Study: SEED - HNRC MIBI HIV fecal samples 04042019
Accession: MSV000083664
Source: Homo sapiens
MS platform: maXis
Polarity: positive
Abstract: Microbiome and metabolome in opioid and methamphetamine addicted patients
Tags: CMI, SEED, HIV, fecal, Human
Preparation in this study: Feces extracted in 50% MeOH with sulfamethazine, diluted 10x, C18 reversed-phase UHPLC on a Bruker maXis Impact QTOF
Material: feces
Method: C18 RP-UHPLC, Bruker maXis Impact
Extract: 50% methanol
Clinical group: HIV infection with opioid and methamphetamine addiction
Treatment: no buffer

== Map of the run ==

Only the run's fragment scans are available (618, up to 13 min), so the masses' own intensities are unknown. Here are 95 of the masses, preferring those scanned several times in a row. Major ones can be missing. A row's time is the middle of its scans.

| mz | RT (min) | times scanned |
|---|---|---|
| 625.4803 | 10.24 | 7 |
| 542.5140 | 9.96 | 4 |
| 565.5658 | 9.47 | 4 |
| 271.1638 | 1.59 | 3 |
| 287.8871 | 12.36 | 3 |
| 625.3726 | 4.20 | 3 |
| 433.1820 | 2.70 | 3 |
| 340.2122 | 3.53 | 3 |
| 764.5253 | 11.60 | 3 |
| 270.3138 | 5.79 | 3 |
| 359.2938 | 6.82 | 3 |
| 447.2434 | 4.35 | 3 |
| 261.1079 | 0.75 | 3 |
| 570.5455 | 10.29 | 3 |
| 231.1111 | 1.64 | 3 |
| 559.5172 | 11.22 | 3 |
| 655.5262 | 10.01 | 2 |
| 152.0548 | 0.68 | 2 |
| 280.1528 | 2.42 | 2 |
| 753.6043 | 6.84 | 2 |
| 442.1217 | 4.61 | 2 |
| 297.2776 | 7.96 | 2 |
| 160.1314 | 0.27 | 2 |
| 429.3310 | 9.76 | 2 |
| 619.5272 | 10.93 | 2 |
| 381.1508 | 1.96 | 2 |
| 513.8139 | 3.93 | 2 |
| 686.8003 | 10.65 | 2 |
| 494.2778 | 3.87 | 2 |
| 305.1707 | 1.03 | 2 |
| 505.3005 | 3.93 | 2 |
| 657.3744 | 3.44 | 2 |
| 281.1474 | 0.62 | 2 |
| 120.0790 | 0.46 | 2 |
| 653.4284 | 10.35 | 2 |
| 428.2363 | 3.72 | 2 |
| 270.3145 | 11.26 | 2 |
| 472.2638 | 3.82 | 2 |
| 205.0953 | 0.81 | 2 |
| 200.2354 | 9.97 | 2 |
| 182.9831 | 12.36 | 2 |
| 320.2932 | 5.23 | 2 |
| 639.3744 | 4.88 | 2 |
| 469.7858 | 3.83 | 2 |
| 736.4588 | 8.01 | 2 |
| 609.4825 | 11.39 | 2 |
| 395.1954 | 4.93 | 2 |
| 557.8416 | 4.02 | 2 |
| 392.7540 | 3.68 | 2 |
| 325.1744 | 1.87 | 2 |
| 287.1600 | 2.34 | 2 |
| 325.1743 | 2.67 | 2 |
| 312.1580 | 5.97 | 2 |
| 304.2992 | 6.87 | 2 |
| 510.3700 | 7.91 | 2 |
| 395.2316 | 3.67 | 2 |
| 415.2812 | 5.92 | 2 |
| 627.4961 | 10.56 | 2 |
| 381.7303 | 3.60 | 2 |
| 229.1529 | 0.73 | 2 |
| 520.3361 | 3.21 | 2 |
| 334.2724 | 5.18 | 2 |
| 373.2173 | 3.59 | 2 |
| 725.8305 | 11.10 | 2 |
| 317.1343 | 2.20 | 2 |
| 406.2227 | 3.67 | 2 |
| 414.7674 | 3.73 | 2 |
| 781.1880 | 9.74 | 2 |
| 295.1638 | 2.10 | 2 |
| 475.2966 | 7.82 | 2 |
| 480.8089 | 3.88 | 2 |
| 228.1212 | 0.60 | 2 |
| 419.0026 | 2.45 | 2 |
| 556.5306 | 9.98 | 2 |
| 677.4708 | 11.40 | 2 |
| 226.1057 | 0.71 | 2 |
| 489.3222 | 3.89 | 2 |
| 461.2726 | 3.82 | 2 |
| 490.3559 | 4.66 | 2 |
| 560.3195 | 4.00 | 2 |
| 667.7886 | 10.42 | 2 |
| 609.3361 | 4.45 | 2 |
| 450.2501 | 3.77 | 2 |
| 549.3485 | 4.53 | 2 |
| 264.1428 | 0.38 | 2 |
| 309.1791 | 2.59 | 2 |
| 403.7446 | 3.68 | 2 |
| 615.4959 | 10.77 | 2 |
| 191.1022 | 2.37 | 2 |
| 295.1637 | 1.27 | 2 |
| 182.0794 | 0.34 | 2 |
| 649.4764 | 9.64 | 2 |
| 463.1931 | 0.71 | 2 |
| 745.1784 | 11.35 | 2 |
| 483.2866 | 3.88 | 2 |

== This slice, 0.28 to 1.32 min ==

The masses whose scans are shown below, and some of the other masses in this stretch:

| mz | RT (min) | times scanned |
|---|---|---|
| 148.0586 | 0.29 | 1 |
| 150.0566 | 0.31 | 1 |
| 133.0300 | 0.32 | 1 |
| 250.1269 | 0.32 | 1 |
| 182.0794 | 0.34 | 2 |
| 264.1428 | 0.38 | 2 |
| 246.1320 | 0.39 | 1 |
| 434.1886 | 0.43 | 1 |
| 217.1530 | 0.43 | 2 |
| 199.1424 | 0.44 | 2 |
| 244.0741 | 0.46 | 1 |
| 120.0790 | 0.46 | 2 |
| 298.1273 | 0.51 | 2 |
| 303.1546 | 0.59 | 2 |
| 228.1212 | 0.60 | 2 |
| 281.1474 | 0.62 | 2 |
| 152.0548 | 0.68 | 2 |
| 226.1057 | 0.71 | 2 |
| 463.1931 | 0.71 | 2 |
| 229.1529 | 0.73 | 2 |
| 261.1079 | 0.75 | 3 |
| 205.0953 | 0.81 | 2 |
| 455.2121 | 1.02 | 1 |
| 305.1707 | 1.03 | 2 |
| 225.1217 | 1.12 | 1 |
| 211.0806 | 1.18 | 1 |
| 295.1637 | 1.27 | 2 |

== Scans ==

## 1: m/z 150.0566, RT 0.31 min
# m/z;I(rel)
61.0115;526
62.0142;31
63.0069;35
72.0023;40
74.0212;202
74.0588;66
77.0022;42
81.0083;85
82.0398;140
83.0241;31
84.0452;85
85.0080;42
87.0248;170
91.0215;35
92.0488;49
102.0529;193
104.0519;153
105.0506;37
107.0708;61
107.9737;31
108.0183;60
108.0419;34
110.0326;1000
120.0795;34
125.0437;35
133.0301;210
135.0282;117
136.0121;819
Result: Ion formula probably C5H12NO2S+. This scan alone may not settle the call. Much of the strong signal is not assigned to this ion.

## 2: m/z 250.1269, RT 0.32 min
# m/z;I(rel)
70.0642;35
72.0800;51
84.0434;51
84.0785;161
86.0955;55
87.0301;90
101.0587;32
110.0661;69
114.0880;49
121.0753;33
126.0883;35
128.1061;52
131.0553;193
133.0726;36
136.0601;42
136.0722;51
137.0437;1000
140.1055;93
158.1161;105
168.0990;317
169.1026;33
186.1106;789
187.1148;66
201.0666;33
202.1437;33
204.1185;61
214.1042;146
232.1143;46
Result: Ion formula probably C10H20NO6+. (p = 0.69).
Chance of each structure for C10H19NO6 [M+H]+:
  CC(C)C(NCC(=O)C(O)C(O)CO)C(=O)O: 0.41
  something else: 0.59
Peak assignments:
  72.0800 C4H10N+
  84.0434 C4H6NO+
  84.0785 C5H10N+
  86.0955 C5H12N+
  128.1061 C7H14NO+
  136.0601 C4H10NO4+
  137.0437 C4H9O5+
  140.1055 C8H14NO+
  158.1161 C8H16NO2+
  168.0990 C9H14NO2+
  186.1106 C9H16NO3+
  204.1185 C9H18NO4+
  214.1042 C10H16NO4+
  232.1143 C10H18NO5+

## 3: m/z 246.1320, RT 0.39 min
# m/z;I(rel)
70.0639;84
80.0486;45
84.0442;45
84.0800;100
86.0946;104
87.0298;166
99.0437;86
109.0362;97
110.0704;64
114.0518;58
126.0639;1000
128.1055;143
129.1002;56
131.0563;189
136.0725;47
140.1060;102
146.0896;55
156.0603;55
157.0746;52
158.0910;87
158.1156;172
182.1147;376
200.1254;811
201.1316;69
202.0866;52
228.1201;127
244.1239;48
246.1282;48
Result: Ion formula C11H20NO5+; adduct and structure open. (p = 0.99). Class: Carboxylic acids and derivatives.
Peak assignments:
  70.0639 C4H8N+
  80.0486 C5H6N+
  84.0442 C4H6NO+
  84.0800 C5H10N+
  86.0946 C5H12N+
  99.0437 C5H7O2+
  114.0518 C5H8NO2+
  128.1055 C7H14NO+
  136.0725 C8H10NO+
  140.1060 C8H14NO+
  158.1156 C8H16NO2+
  182.1147 C10H16NO2+
  200.1254 C10H18NO3+
  228.1201 C11H18NO4+

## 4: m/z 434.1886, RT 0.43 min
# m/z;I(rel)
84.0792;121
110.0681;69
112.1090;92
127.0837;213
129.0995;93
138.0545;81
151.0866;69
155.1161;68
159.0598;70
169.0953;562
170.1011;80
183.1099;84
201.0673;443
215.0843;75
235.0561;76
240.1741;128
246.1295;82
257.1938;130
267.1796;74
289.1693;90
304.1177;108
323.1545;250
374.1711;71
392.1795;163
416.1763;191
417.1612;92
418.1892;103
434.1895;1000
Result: Ion C17H32N5O4S2+, likely [M+H]+ of C17H31N5O4S2; structure open. This scan alone may not settle the call. (p = 0.76).
Peak assignments:
  84.0792 C5H10N+
  112.1090 C7H14N+
  138.0545 C7H8NO2+
  155.1161 C8H15N2O+
  169.0953 C8H13N2O2+
  183.1099 C9H15N2O2+
  240.1741 C14H26NS+
  257.1938 C12H25N4O2+
  289.1693 C12H25N4O2S+
  304.1177 C14H18N5OS+
  323.1545 C12H27N4O2S2+
  416.1763 C17H30N5O3S2+
  417.1612 C17H29N4O4S2+
  434.1895 C17H32N5O4S2+ (precursor)

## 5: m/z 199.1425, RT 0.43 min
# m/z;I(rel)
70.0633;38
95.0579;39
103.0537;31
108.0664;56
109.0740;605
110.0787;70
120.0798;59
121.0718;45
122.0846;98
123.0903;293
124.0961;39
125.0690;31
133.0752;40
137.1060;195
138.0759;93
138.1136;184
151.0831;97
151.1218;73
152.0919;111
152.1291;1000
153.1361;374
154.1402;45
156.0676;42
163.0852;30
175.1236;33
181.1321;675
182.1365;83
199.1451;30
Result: Ion C10H19N2O2+, likely [M+H]+ of C10H18N2O2; structure open. (p = 0.81).
Peak assignments:
  109.0740 C6H9N2+
  120.0798 C8H10N+
  123.0903 C7H11N2+
  137.1060 C8H13N2+
  151.0831 C8H11N2O+
  151.1218 C9H15N2+
  153.1361 C9H17N2+
  181.1321 C10H17N2O+

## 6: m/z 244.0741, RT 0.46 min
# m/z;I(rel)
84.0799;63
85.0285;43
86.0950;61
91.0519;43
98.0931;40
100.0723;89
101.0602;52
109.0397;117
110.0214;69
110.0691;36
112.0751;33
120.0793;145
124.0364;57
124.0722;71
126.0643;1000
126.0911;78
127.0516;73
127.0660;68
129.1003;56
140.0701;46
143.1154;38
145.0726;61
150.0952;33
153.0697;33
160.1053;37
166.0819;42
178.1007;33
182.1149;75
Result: [M+H]+ of C9H13N3O3S, probably Cc1cn(C2CSC(CO)O2)c(=O)nc1N. (p = 0.70).
Chance of each structure for C9H13N3O3S [M+H]+:
  Cc1cn(C2CSC(CO)O2)c(=O)nc1N: 0.70
  something else: 0.30
Peak assignments:
  84.0799 C5H10N+
  85.0285 C4H5O2+
  86.0950 C5H12N+
  91.0519 C7H7+
  101.0602 C5H9O2+
  109.0397 C5H5N2O+
  110.0214 C5H4NO2+
  120.0793 C8H10N+
  124.0364 C6H6NO2+
  126.0643 C5H8N3O+ (*n1cc(C)c(N)nc1=O)
  126.0911 C7H12NO+
  129.1003 C6H13N2O+
  140.0701 C7H10NO2+

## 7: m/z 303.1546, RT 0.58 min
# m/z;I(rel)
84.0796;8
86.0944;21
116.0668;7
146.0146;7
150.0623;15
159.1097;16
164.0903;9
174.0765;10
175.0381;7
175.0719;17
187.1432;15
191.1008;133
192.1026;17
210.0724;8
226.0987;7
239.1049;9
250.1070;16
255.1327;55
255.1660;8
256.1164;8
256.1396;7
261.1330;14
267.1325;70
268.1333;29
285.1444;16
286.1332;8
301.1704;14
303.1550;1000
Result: Ion C14H19N6O2+, likely [M+H]+ of C14H18N6O2; structure open. This scan alone may not settle the call. (p = 0.85).
Chance of each structure for C14H18N6O2 [M+H]+:
  Nc1nc(NC2CC2)c2ncn(C=C3CC3(CO)CO)c2n1: 0.25
  C=CCNc1nc(N)nc2c1ncn2C=C1CC1(CO)CO: 0.04
  something else: 0.71
Peak assignments:
  84.0796 C5H10N+
  86.0944 C5H12N+
  164.0903 C7H10N5+
  174.0765 C8H8N5+
  191.1008 C8H11N6+
  250.1070 C14H12N5+
  255.1327 C13H15N6+
  256.1164 C13H14N5O+
  261.1330 C13H17N4O2+
  267.1325 C14H15N6+
  285.1444 C14H17N6O+
  303.1550 C14H19N6O2+ (precursor)

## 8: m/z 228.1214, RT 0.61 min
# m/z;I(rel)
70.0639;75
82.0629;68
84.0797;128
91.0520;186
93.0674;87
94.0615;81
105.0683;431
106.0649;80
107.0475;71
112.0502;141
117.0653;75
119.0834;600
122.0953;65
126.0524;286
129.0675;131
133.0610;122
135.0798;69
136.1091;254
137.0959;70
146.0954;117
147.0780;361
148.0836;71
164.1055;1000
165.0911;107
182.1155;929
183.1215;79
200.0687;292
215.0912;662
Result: Ion C11H18NO4+, likely [M+H]+ of C11H17NO4; structure open. (p = 0.75). Class: Carboxylic acids and derivatives.
Peak assignments:
  70.0639 C4H8N+
  82.0629 C5H8N+
  84.0797 C5H10N+
  91.0520 C7H7+
  93.0674 C7H9+
  105.0683 C8H9+
  106.0649 C7H8N+
  107.0475 C7H7O+
  119.0834 C9H11+
  122.0953 C8H12N+
  126.0524 C6H8NO2+
  129.0675 C10H9+
  135.0798 C9H11O+
  136.1091 C9H14N+
  137.0959 C9H13O+
  146.0954 C10H12N+
  147.0780 C10H11O+
  164.1055 C10H14NO+
  165.0911 C10H13O2+
  182.1155 C10H16NO2+

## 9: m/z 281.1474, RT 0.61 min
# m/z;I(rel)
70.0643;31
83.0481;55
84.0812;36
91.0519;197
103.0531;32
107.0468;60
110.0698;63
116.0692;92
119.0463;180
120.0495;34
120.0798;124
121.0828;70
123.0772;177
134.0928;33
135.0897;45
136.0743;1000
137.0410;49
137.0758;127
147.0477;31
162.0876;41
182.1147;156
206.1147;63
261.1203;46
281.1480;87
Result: Tentatively Tyrosyl-Valine, CC(C)C(NC(=O)C(N)Cc1ccc(O)cc1)C(=O)O or a related isomer (C14H20N2O4, [M+H]+). (p = 0.51). Class: Carboxylic acids and derivatives.
Peak assignments:
  83.0481 C5H7O+
  91.0519 C7H7+
  107.0468 C7H7O+
  116.0692 C5H10NO2+
  119.0463 C8H7O+
  120.0798 C8H10N+
  121.0828 C5H13O3+
  123.0772 C8H11O+
  135.0897 C8H11N2+
  136.0743 C8H10NO+
  182.1147 C10H16NO2+
  206.1147 C12H16NO2+

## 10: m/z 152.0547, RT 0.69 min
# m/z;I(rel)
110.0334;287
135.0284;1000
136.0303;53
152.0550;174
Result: Ion formula probably C5H6N5O+. This scan alone may not settle the call. (p = 0.82).
Peak assignments:
  110.0334 C4H4N3O+
  135.0284 C5H3N4O+
  152.0550 C5H6N5O+ (precursor)

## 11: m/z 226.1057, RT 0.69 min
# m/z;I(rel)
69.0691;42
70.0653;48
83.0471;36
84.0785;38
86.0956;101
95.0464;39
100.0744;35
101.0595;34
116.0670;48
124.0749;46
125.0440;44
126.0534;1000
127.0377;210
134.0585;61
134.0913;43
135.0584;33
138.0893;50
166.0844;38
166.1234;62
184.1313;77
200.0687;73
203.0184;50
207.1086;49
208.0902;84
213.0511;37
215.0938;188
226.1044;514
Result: Ion formula probably C11H16NO4+. This scan alone may not settle the call. (p = 0.73).
Peak assignments:
  69.0691 C5H9+
  70.0653 C4H8N+
  86.0956 C5H12N+
  124.0749 C7H10NO+
  126.0534 C6H8NO2+
  127.0377 C6H7O3+
  134.0585 C8H8NO+
  138.0893 C8H12NO+
  226.1044 C11H16NO4+ (precursor)

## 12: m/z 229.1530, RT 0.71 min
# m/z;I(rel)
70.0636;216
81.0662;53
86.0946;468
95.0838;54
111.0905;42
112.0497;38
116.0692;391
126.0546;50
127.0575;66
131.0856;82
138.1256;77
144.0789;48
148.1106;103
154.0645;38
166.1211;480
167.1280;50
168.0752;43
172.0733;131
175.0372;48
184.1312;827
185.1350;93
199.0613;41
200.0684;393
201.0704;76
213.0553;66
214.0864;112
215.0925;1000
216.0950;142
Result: Ion C11H21N2O3+, likely [M+H]+ of C11H20N2O3; structure open. This scan alone may not settle the call. (p = 0.80).
Chance of each structure for C11H20N2O3 [M+H]+:
  H-Ile-Pro-OH, CCC(C)C(N)C(=O)N1CCCC1C(=O)O: 0.17
  Leucylproline, CC(C)CC(N)C(=O)N1CCCC1C(=O)O: 0.07
  something else: 0.76
Peak assignments:
  70.0636 C4H8N+
  86.0946 C5H12N+
  95.0838 C7H11+
  111.0905 C6H11N2+
  116.0692 C5H10NO2+
  126.0546 C6H8NO2+
  131.0856 C10H11+
  138.1256 C9H16N+
  144.0789 C10H10N+
  148.1106 C10H14N+
  166.1211 C10H16NO+
  184.1312 C10H18NO2+

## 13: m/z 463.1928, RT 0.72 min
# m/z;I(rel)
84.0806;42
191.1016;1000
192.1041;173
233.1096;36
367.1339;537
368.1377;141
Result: Tentatively O=C(O)C1OC(Nc2nc(NC3CC3)c3ncn(C4C=CC(CO)C4)c3n2)C(O)C(O)C1O or a related isomer (C20H26N6O7, [M+H]+). (p = 0.51).
Chance of each structure for C20H26N6O7 [M+H]+:
  O=C(O)C1OC(Nc2nc(NC3CC3)c3ncn(C4C=CC(CO)C4)c3n2)C(O)C(O)C1O: 0.41
  abacavir 5'-glucuronide, Nc1nc(NC2CC2)c2ncn(C3C=CC(COC4OC(C(=O)O)C(O)C(O)C4O)C3)c2n1: 0.24
  something else: 0.35
Peak assignments:
  84.0806 C5H10N+

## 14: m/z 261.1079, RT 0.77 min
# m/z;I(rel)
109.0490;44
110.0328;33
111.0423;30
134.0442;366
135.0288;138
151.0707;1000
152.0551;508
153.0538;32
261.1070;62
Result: Ion C11H13N6O2+, likely [M+H]+ of C11H12N6O2; structure open. (p = 0.78).
Chance of each structure for C11H12N6O2 [M+H]+:
  Nc1nc(N)c2ncn(C3C=CC(C(=O)O)C3)c2n1 (in silico): 0.19
  something else: 0.81
Peak assignments:
  109.0490 C4H5N4+
  134.0442 C5H4N5+
  135.0288 C5H3N4O+
  152.0551 C5H6N5O+
  261.1070 C11H13N6O2+ (precursor)

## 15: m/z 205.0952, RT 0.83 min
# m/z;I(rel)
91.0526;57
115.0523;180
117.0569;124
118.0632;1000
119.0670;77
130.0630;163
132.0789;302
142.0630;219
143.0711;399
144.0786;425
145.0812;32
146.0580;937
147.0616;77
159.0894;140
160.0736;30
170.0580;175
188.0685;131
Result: [M+H]+ of C11H12N2O2, probably Tryptophan, NC(Cc1c[nH]c2ccccc12)C(=O)O. (p = 0.72). Class: Indoles and derivatives.
Chance of each structure for C11H12N2O2 [M+H]+:
  Tryptophan, NC(Cc1c[nH]c2ccccc12)C(=O)O: 0.72
  something else: 0.28
Peak assignments:
  91.0526 C7H7+
  115.0523 C9H7+
  118.0632 C8H8N+ (*c1c[nH]c2ccccc12)
  130.0630 C9H8N+ indolylmethyl (quinolinium)
  132.0789 C9H10N+ (*Cc1c[nH]c2ccccc12)
  142.0630 C10H8N+
  144.0786 C10H10N+
  146.0580 C9H8NO+
  159.0894 C10H11N2+ tryptophan immonium
  170.0580 C11H8NO+
  188.0685 C11H10NO2+

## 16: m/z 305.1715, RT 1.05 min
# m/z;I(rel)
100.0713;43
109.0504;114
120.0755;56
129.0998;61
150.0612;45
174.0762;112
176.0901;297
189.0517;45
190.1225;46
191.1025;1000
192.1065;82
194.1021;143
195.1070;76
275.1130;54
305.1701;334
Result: Ion formula probably C14H21N6O2+. (p = 0.65).
Chance of each structure for C14H20N6O2 [M+H]+:
  Nc1nc(NC2CC2)c2ncn(C3CC(O)C(CO)C3)c2n1: 0.10
  Nc1nc(NC2CC2)c2ncn(C3CC(CO)CC3O)c2n1: 0.04
  something else: 0.86
Peak assignments:
  109.0504 C4H5N4+
  120.0755 C3H10N3O2+
  129.0998 C6H13N2O+
  174.0762 C8H8N5+
  176.0901 C8H10N5+
  194.1021 C8H12N5O+
  305.1701 C14H21N6O2+ (precursor)

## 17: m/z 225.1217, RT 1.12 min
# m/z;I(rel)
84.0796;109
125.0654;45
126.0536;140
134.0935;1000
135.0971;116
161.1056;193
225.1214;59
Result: Ion formula probably C11H17N2O3+. (p = 0.63).
Peak assignments:
  84.0796 C5H10N+
  126.0536 C6H8NO2+
  134.0935 C9H12N+
  161.1056 C10H13N2+
  225.1214 C11H17N2O3+ (precursor)

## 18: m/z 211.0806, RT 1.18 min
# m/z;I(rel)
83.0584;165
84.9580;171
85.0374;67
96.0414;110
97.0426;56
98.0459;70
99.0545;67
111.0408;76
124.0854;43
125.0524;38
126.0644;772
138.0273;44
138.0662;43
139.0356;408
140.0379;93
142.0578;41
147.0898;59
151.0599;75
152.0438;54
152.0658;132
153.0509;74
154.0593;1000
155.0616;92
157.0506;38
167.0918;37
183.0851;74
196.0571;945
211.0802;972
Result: Tentatively 1,3,7-trimethyluric acid, Cn1c(=O)c2c(nc(O)n2C)n(C)c1=O or a related isomer (C8H10N4O3, [M+H]+). (p = 0.70). Class: Imidazopyrimidines.
Chance of each structure for C8H10N4O3 [M+H]+:
  1,3,7-trimethyluric acid, Cn1c(=O)c2c(nc(O)n2C)n(C)c1=O: 0.30
  1,7,9-trimethyl-3H-purine-2,6,8-trione, Cn1c(=O)[nH]c2c(c1=O)n(C)c(=O)n2C: 0.09
  1,3,9-trimethyluric acid, Cn1c(=O)c2[nH]c(=O)n(C)c2n(C)c1=O: 0.06
  8-methoxy-3,7-dimethylpurine-2,6-dione, COc1nc2c(c(O)nc(=O)n2C)n1C (in silico): 0.04
  2-methoxy-1,7-dimethyl-9H-purine-6,8-dione, COc1nc2nc(O)n(C)c2c(=O)n1C (in silico): 0.04
  something else: 0.47
Peak assignments:
  83.0584 C4H7N2+
  85.0374 C3H5N2O+
  99.0545 C4H7N2O+
  124.0854 C6H10N3+
  126.0644 C5H8N3O+
  138.0273 C5H4N3O2+
  142.0578 C5H8N3O2+
  151.0599 C6H7N4O+
  152.0438 C6H6N3O2+
  154.0593 C6H8N3O2+
  183.0851 C7H11N4O2+
  211.0802 C8H11N4O3+ (precursor)

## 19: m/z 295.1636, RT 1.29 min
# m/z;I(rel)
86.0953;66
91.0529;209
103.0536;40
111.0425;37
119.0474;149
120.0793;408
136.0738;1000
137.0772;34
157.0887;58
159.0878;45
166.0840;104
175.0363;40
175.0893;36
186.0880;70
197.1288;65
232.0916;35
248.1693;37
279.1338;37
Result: [M+H]+ of C15H22N2O4; probably H-Tyr-Leu-OH, CC(C)CC(NC(=O)C(N)Cc1ccc(O)cc1)C(=O)O or a near isomer. This scan alone may not settle the call. (p = 0.83).
Chance of each structure for C15H22N2O4 [M+H]+:
  H-Tyr-Leu-OH, CC(C)CC(NC(=O)C(N)Cc1ccc(O)cc1)C(=O)O: 0.33
  H-Tyr-Ile-OH, CCC(C)C(NC(=O)C(N)Cc1ccc(O)cc1)C(=O)O: 0.08
  something else: 0.59
Peak assignments:
  86.0953 C5H12N+
  91.0529 C7H7+
  119.0474 C8H7O+
  120.0793 C8H10N+
  136.0738 C8H10NO+
  166.0840 C9H12NO2+
  186.0880 C12H12NO+

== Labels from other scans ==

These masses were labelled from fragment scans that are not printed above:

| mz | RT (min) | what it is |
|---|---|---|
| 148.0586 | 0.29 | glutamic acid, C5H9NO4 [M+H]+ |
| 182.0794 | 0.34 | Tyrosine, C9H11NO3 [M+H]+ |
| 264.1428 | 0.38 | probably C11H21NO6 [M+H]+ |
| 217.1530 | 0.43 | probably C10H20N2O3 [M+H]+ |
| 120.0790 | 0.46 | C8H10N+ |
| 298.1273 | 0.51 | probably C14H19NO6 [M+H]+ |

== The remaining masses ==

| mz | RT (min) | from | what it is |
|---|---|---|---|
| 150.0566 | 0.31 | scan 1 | tentatively C5H12NO2S+ (the spectrum may be mixed) |
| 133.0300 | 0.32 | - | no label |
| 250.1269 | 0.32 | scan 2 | tentatively C10H20NO6+ |
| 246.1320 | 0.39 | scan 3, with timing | probably [M+H-H2O]+ of the molecule that gives 264.1428 (C11H21NO6) |
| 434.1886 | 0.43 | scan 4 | probably C17H31N5O4S2 [M+H]+ |
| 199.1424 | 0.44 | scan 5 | probably C10H18N2O2 [M+H]+ |
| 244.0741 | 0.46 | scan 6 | likely Cc1cn(C2CSC(CO)O2)c(=O)nc1N, C9H13N3O3S [M+H]+ |
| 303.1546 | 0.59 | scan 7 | probably C14H18N6O2 [M+H]+ |
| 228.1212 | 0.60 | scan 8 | probably C11H17NO4 [M+H]+ |
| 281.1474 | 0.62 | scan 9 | tentatively Tyrosyl-Valine or an isomer, C14H20N2O4 [M+H]+ |
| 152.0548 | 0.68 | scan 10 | tentatively C5H6N5O+ |
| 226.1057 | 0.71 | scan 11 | tentatively C11H16NO4+ |
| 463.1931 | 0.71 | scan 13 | tentatively O=C(O)C1OC(Nc2nc(NC3CC3)c3ncn(C4C=CC(CO)C4)c3n2)C(O)C(O)C1O or an isomer, C20H26N6O7 [M+H]+ |
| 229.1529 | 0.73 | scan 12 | probably C11H20N2O3 [M+H]+ |
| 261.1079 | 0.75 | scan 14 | probably C11H12N6O2 [M+H]+ |
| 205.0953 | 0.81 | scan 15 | likely Tryptophan, C11H12N2O2 [M+H]+ |
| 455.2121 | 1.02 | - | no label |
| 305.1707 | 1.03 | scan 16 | tentatively C14H21N6O2+ |
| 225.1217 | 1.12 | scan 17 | tentatively C11H17N2O3+ |
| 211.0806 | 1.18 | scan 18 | tentatively 1,3,7-trimethyluric acid or an isomer, C8H10N4O3 [M+H]+ |
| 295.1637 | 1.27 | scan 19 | likely H-Tyr-Leu-OH or an isomer, C15H22N2O4 [M+H]+ |

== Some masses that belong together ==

- At 0.38 min, 2 masses probably come from one molecule, C11H21NO6: 264.1428 [M+H]+ and 246.1320 [M+H-H2O]+.